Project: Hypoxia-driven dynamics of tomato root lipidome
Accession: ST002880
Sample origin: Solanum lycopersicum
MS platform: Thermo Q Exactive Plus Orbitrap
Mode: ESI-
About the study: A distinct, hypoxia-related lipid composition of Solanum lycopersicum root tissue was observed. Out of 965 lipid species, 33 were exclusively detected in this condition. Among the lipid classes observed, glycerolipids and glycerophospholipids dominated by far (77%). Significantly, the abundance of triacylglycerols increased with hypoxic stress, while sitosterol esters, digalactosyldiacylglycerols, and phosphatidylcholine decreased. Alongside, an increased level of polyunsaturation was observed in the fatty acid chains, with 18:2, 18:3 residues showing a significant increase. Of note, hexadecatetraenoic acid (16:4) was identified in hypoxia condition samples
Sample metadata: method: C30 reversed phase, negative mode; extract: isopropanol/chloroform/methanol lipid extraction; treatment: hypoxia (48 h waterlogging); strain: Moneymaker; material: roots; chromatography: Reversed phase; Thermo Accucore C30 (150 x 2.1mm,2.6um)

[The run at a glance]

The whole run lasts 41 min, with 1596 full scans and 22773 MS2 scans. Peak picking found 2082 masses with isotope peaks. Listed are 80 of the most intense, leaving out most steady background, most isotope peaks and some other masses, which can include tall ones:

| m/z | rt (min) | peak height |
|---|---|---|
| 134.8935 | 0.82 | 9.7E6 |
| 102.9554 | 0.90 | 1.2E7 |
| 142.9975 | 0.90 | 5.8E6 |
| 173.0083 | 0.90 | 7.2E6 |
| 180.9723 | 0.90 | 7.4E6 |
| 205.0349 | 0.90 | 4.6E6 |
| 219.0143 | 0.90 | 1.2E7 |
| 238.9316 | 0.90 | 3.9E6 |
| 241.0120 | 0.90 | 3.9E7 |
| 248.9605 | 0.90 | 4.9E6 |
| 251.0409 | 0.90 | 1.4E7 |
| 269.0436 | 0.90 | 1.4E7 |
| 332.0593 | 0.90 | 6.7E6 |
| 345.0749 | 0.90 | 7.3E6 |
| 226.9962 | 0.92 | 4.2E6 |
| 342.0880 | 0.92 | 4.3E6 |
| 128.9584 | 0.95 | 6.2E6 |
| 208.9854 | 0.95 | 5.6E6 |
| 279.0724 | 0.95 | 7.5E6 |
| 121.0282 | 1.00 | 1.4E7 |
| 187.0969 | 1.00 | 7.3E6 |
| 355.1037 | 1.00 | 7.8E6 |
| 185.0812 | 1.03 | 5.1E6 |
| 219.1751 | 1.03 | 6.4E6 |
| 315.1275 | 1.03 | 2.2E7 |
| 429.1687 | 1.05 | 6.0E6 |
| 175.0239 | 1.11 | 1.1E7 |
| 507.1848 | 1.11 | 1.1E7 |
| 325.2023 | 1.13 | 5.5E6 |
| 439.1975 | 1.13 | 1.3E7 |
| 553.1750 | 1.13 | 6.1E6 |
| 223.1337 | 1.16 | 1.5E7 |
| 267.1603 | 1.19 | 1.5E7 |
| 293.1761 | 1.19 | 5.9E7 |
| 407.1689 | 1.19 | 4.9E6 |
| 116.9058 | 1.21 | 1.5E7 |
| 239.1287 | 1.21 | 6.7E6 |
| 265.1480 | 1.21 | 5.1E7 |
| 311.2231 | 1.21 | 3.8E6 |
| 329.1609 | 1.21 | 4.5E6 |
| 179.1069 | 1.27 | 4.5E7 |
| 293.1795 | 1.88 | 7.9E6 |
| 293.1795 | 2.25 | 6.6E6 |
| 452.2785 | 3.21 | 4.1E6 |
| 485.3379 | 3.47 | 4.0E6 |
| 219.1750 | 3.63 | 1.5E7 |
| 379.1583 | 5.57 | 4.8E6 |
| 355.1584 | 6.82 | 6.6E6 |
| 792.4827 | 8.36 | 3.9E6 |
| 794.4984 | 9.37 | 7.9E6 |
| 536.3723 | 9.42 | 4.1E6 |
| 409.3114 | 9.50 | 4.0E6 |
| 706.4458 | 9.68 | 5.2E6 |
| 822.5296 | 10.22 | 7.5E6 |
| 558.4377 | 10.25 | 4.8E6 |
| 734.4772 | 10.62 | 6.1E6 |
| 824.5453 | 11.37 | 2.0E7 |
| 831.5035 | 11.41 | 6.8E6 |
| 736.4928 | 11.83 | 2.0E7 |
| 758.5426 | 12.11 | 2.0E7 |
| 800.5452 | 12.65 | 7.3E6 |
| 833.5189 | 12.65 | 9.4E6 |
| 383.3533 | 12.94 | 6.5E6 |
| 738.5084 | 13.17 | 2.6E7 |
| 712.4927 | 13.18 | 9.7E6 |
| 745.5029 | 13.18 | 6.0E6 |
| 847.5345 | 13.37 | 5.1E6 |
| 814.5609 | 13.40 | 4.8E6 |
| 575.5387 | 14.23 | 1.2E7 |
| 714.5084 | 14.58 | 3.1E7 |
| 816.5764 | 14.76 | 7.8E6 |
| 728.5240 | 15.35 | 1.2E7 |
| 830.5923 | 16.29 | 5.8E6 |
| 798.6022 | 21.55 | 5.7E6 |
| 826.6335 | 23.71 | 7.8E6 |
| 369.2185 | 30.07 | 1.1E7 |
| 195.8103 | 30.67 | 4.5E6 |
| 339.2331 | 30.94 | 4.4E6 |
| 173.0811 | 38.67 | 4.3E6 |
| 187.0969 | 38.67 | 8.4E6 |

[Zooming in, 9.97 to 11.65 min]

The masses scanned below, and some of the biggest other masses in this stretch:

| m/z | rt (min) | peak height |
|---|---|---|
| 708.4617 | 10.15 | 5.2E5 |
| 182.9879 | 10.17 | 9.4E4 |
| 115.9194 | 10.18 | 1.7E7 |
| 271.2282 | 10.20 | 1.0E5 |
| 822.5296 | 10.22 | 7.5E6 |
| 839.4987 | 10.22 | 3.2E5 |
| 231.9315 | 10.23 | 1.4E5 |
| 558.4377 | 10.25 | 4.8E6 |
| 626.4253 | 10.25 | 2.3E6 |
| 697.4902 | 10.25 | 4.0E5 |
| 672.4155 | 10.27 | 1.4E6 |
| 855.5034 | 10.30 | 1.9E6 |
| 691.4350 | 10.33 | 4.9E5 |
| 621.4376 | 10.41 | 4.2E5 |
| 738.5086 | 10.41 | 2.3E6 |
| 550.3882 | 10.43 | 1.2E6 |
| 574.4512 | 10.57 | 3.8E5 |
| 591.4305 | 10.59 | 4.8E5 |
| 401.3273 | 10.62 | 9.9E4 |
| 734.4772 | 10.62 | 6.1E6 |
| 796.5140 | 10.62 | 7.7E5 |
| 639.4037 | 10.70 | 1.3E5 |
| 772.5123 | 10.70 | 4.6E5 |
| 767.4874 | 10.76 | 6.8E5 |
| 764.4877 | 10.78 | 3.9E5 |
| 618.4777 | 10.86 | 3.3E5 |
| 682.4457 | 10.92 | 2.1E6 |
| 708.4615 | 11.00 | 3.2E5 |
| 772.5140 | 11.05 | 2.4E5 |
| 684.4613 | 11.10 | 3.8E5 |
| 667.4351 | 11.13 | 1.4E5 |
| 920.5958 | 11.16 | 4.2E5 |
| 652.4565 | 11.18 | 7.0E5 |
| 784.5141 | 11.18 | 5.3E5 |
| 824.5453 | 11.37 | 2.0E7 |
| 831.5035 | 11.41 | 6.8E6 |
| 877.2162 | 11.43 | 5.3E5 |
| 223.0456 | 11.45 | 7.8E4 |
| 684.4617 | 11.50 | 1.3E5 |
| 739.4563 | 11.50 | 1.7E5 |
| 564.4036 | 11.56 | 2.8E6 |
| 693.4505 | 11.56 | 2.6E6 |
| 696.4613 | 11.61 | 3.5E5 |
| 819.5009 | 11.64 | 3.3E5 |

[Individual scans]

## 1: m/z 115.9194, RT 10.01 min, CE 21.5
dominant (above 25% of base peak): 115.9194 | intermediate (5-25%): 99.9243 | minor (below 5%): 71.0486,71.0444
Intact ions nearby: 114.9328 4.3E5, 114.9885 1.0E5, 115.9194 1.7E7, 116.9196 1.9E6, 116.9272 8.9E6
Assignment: Reads as inorganic or metal-containing ion. This scan alone may not settle the call.

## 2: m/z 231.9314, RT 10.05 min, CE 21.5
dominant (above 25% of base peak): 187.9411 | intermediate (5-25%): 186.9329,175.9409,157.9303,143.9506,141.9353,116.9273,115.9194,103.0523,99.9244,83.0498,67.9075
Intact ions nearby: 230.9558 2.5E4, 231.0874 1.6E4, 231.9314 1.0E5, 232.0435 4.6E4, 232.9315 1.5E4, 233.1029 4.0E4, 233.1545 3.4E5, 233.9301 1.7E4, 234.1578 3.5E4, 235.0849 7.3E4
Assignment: Reads as inorganic or metal-containing ion.

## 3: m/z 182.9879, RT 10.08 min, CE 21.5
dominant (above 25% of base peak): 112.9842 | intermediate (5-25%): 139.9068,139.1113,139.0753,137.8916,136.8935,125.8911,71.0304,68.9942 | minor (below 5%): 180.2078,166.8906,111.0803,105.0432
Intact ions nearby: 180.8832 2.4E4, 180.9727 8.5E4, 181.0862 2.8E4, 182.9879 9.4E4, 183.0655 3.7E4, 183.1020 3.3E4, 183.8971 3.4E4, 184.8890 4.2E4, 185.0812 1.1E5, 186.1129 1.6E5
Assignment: Reads as inorganic or metal-containing ion.

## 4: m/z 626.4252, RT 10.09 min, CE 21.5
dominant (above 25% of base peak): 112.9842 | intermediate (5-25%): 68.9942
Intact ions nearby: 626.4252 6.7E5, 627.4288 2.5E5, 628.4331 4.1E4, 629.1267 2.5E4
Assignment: Ion formula probably C32H61NNaO9-. This ion alone may not settle the call.

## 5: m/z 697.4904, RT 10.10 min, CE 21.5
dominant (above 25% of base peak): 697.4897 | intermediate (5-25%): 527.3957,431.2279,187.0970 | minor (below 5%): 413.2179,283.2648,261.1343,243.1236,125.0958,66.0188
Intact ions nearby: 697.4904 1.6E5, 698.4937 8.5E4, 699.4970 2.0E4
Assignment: Composition C39H69O10-; not identified further. Likely class: Glycerolipids.
Peaks:
- 187.0970: C9H15O4-
- 243.1236: C12H19O5-
- 261.1343: C12H21O6-
- 283.2648: C18H35O2-
- 413.2179: C21H33O8-
- 431.2279: C21H35O9-
- 527.3957: C30H55O7-
- 697.4897: precursor

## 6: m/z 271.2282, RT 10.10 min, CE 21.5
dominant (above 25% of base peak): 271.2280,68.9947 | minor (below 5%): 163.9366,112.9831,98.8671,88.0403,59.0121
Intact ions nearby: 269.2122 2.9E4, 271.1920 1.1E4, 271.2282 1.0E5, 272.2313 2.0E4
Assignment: Ion formula probably C16H31O3-. This scan alone may not settle the call.

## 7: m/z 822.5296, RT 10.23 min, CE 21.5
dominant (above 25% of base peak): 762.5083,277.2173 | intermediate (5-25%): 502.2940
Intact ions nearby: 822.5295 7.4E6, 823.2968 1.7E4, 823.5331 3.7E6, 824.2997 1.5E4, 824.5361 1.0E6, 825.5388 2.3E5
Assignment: Likely formula C44H76NO8P ([M+HCOO]-, ion C45H77NO10P-). Likely class: Glycerophospholipids.
Peaks:
- 277.2173: C18H29O2-
- 502.2940: C25H45NO7P-
- 762.5083: C43H73NO8P-

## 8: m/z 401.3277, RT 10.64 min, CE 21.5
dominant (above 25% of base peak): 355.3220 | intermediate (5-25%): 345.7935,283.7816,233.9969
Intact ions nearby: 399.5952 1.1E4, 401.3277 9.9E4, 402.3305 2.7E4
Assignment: Composition C23H45O5-; not identified further.
Peaks:
- 355.3220: C22H43O3-

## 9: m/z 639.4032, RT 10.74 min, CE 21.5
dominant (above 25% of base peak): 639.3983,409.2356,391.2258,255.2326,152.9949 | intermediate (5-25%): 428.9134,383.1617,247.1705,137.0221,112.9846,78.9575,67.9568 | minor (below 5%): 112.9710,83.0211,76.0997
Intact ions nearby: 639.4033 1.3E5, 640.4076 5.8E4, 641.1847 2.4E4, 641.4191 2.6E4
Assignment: The fragments point to phosphatidic acid: PA 16:0_16:4, C35H61O8P, [M-H]-. Double-bond positions are not determined.
Peaks:
- 152.9949: C3H6O5P-
- 247.1705: C16H23O2-
- 255.2326: C16H31O2-
- 391.2258: C19H36O6P-
- 409.2356: C19H38O7P-
- 639.3983: precursor

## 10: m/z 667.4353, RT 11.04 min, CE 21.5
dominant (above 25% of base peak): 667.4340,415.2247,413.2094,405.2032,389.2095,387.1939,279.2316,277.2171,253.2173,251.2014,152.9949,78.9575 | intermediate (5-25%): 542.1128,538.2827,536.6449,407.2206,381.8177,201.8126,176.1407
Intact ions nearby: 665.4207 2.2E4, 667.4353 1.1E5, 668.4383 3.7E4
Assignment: Lipid: PA 34:4 (C37H65O8P, [M-H]-).
Peaks:
- 152.9949: C3H6O5P-
- 251.2014: C16H27O2-
- 253.2173: C16H29O2-
- 277.2171: C18H29O2-
- 387.1939: C19H32O6P-
- 389.2095: C19H34O6P-
- 407.2206: C19H36O7P-
- 413.2094: C21H34O6P-
- 415.2247: C21H36O6P-
- 667.4340: precursor

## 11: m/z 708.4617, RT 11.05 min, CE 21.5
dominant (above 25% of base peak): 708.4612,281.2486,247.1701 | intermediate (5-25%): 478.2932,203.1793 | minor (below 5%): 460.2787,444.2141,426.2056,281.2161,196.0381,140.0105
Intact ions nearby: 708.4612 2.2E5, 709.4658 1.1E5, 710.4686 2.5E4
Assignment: Fragments are those of a phosphatidylethanolamine. Mass fits PE 16:4_18:1, C39H68NO8P, as [M-H]-.
Peaks:
- 247.1701: C16H23O2-
- 281.2486: C18H33O2-
- 478.2932: C23H45NO7P-
- 708.4612: precursor

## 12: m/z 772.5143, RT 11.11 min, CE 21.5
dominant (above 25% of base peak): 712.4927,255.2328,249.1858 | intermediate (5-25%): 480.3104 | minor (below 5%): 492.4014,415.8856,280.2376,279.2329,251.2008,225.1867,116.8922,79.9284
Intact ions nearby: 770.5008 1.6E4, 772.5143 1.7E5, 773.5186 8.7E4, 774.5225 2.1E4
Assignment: PC 16:0_16:3, C40H74NO8P, [M+HCOO]-; phosphatidylcholine by its class-specific fragments.
Peaks:
- 249.1858: C16H25O2-
- 255.2328: C16H31O2-
- 279.2329: C18H31O2-
- 480.3104: C23H47NO7P-
- 712.4927: C39H71NO8P-

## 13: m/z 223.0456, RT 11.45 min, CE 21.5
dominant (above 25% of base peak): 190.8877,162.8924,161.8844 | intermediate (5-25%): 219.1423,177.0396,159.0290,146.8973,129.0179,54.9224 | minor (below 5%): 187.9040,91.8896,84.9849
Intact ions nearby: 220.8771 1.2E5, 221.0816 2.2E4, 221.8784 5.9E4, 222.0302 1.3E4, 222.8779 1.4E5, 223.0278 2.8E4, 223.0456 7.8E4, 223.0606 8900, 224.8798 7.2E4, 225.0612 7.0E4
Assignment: Reads as inorganic or metal-containing ion. The spectrum may be mixed.

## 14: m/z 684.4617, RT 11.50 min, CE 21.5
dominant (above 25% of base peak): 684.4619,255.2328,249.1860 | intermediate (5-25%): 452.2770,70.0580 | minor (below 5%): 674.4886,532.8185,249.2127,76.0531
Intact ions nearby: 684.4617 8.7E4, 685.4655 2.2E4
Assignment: Likely formula C37H68NO8P ([M-H]-, ion C37H67NO8P-).
Peaks:
- 249.1860: C16H25O2-
- 255.2328: C16H31O2-
- 452.2770: C21H43NO7P-
- 684.4619: precursor

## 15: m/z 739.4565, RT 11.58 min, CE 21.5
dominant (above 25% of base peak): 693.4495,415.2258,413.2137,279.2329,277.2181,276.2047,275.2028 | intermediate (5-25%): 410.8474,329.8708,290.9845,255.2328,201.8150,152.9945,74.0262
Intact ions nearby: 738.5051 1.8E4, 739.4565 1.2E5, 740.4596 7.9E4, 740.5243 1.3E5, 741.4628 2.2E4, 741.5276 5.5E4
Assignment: Composition C40H68O10P-; not identified further. Likely class: Glycerophospholipids.
Peaks:
- 255.2328: C16H31O2-
- 277.2181: C18H29O2-
- 279.2329: C18H31O2-
- 415.2258: C21H36O6P-
- 693.4495: C39H66O8P-

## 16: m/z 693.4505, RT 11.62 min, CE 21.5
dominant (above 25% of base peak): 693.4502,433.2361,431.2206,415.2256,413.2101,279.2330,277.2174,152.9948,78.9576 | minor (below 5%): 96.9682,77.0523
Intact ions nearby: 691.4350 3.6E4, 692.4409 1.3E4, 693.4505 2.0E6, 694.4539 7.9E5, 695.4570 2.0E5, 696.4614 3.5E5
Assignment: Lipid: PA 18:2_18:3 (C39H67O8P, [M-H]-).
Peaks:
- 277.2174: C18H29O2-
- 279.2330: C18H31O2-
- 413.2101: C21H34O6P-
- 415.2256: C21H36O6P-
- 431.2206: C21H36O7P-
- 433.2361: C21H38O7P-
- 693.4502: precursor

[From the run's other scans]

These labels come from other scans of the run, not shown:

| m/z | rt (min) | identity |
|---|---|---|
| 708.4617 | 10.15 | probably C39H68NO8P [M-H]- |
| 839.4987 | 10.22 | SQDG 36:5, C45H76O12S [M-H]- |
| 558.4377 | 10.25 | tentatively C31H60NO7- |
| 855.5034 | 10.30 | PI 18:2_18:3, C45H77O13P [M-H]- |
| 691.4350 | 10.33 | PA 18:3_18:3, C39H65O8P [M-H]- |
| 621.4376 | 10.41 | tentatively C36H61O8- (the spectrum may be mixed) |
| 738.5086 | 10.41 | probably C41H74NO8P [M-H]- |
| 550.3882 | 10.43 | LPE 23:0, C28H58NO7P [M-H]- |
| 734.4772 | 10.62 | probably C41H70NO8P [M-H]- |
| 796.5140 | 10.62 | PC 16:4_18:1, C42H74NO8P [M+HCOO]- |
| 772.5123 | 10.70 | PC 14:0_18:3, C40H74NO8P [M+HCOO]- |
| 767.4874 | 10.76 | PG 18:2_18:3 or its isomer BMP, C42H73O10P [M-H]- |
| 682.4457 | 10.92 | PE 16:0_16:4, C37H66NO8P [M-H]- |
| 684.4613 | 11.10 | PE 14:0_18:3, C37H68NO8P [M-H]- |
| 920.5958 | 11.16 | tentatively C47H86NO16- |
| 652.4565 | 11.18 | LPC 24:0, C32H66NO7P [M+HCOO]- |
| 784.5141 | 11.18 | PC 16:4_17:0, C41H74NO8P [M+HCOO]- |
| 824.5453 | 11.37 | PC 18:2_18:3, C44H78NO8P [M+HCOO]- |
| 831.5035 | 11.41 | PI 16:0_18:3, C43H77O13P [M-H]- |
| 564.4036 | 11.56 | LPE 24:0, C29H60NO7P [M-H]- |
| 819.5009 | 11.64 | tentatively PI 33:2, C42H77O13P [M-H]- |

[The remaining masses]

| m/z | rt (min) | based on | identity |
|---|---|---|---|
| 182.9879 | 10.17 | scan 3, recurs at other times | probably an inorganic or metal-containing ion (perhaps background, or a peak's tail) |
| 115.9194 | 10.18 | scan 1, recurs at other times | probably an inorganic or metal-containing ion (perhaps background, or a peak's tail) |
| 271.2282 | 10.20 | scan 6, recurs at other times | tentatively C16H31O3- (perhaps background, or a peak's tail) |
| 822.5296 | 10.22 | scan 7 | probably C44H76NO8P [M+HCOO]- |
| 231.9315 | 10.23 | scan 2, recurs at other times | probably an inorganic or metal-containing ion (perhaps background, or a peak's tail) |
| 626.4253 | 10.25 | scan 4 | tentatively C32H61NNaO9- |
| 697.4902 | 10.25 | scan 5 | C39H69O10- |
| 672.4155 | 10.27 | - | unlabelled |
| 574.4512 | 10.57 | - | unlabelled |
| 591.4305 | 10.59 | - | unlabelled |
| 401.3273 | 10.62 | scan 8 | C23H45O5- |
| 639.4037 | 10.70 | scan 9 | PA 16:0_16:4, C35H61O8P [M-H]- |
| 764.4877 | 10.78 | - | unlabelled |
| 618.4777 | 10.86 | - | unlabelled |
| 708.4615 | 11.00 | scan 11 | PE 16:4_18:1, C39H68NO8P [M-H]- |
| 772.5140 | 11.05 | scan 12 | PC 16:0_16:3, C40H74NO8P [M+HCOO]- |
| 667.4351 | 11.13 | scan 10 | PA 34:4, C37H65O8P [M-H]- |
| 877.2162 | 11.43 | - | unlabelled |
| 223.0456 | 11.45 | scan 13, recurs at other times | probably an inorganic or metal-containing ion (perhaps background, or a peak's tail) |
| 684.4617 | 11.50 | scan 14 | probably C37H68NO8P [M-H]- |
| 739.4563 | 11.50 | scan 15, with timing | probably [M+HCOO]- of the molecule that gives 693.4505 (PA 18:2_18:3) |
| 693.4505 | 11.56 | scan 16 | PA 18:2_18:3, C39H67O8P [M-H]- |
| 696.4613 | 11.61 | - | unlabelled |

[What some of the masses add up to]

- At 11.56 min, 2 masses probably come from one molecule, PA 18:2_18:3 (C39H67O8P): 693.4505 [M-H]- and 739.4563 [M+HCOO]-.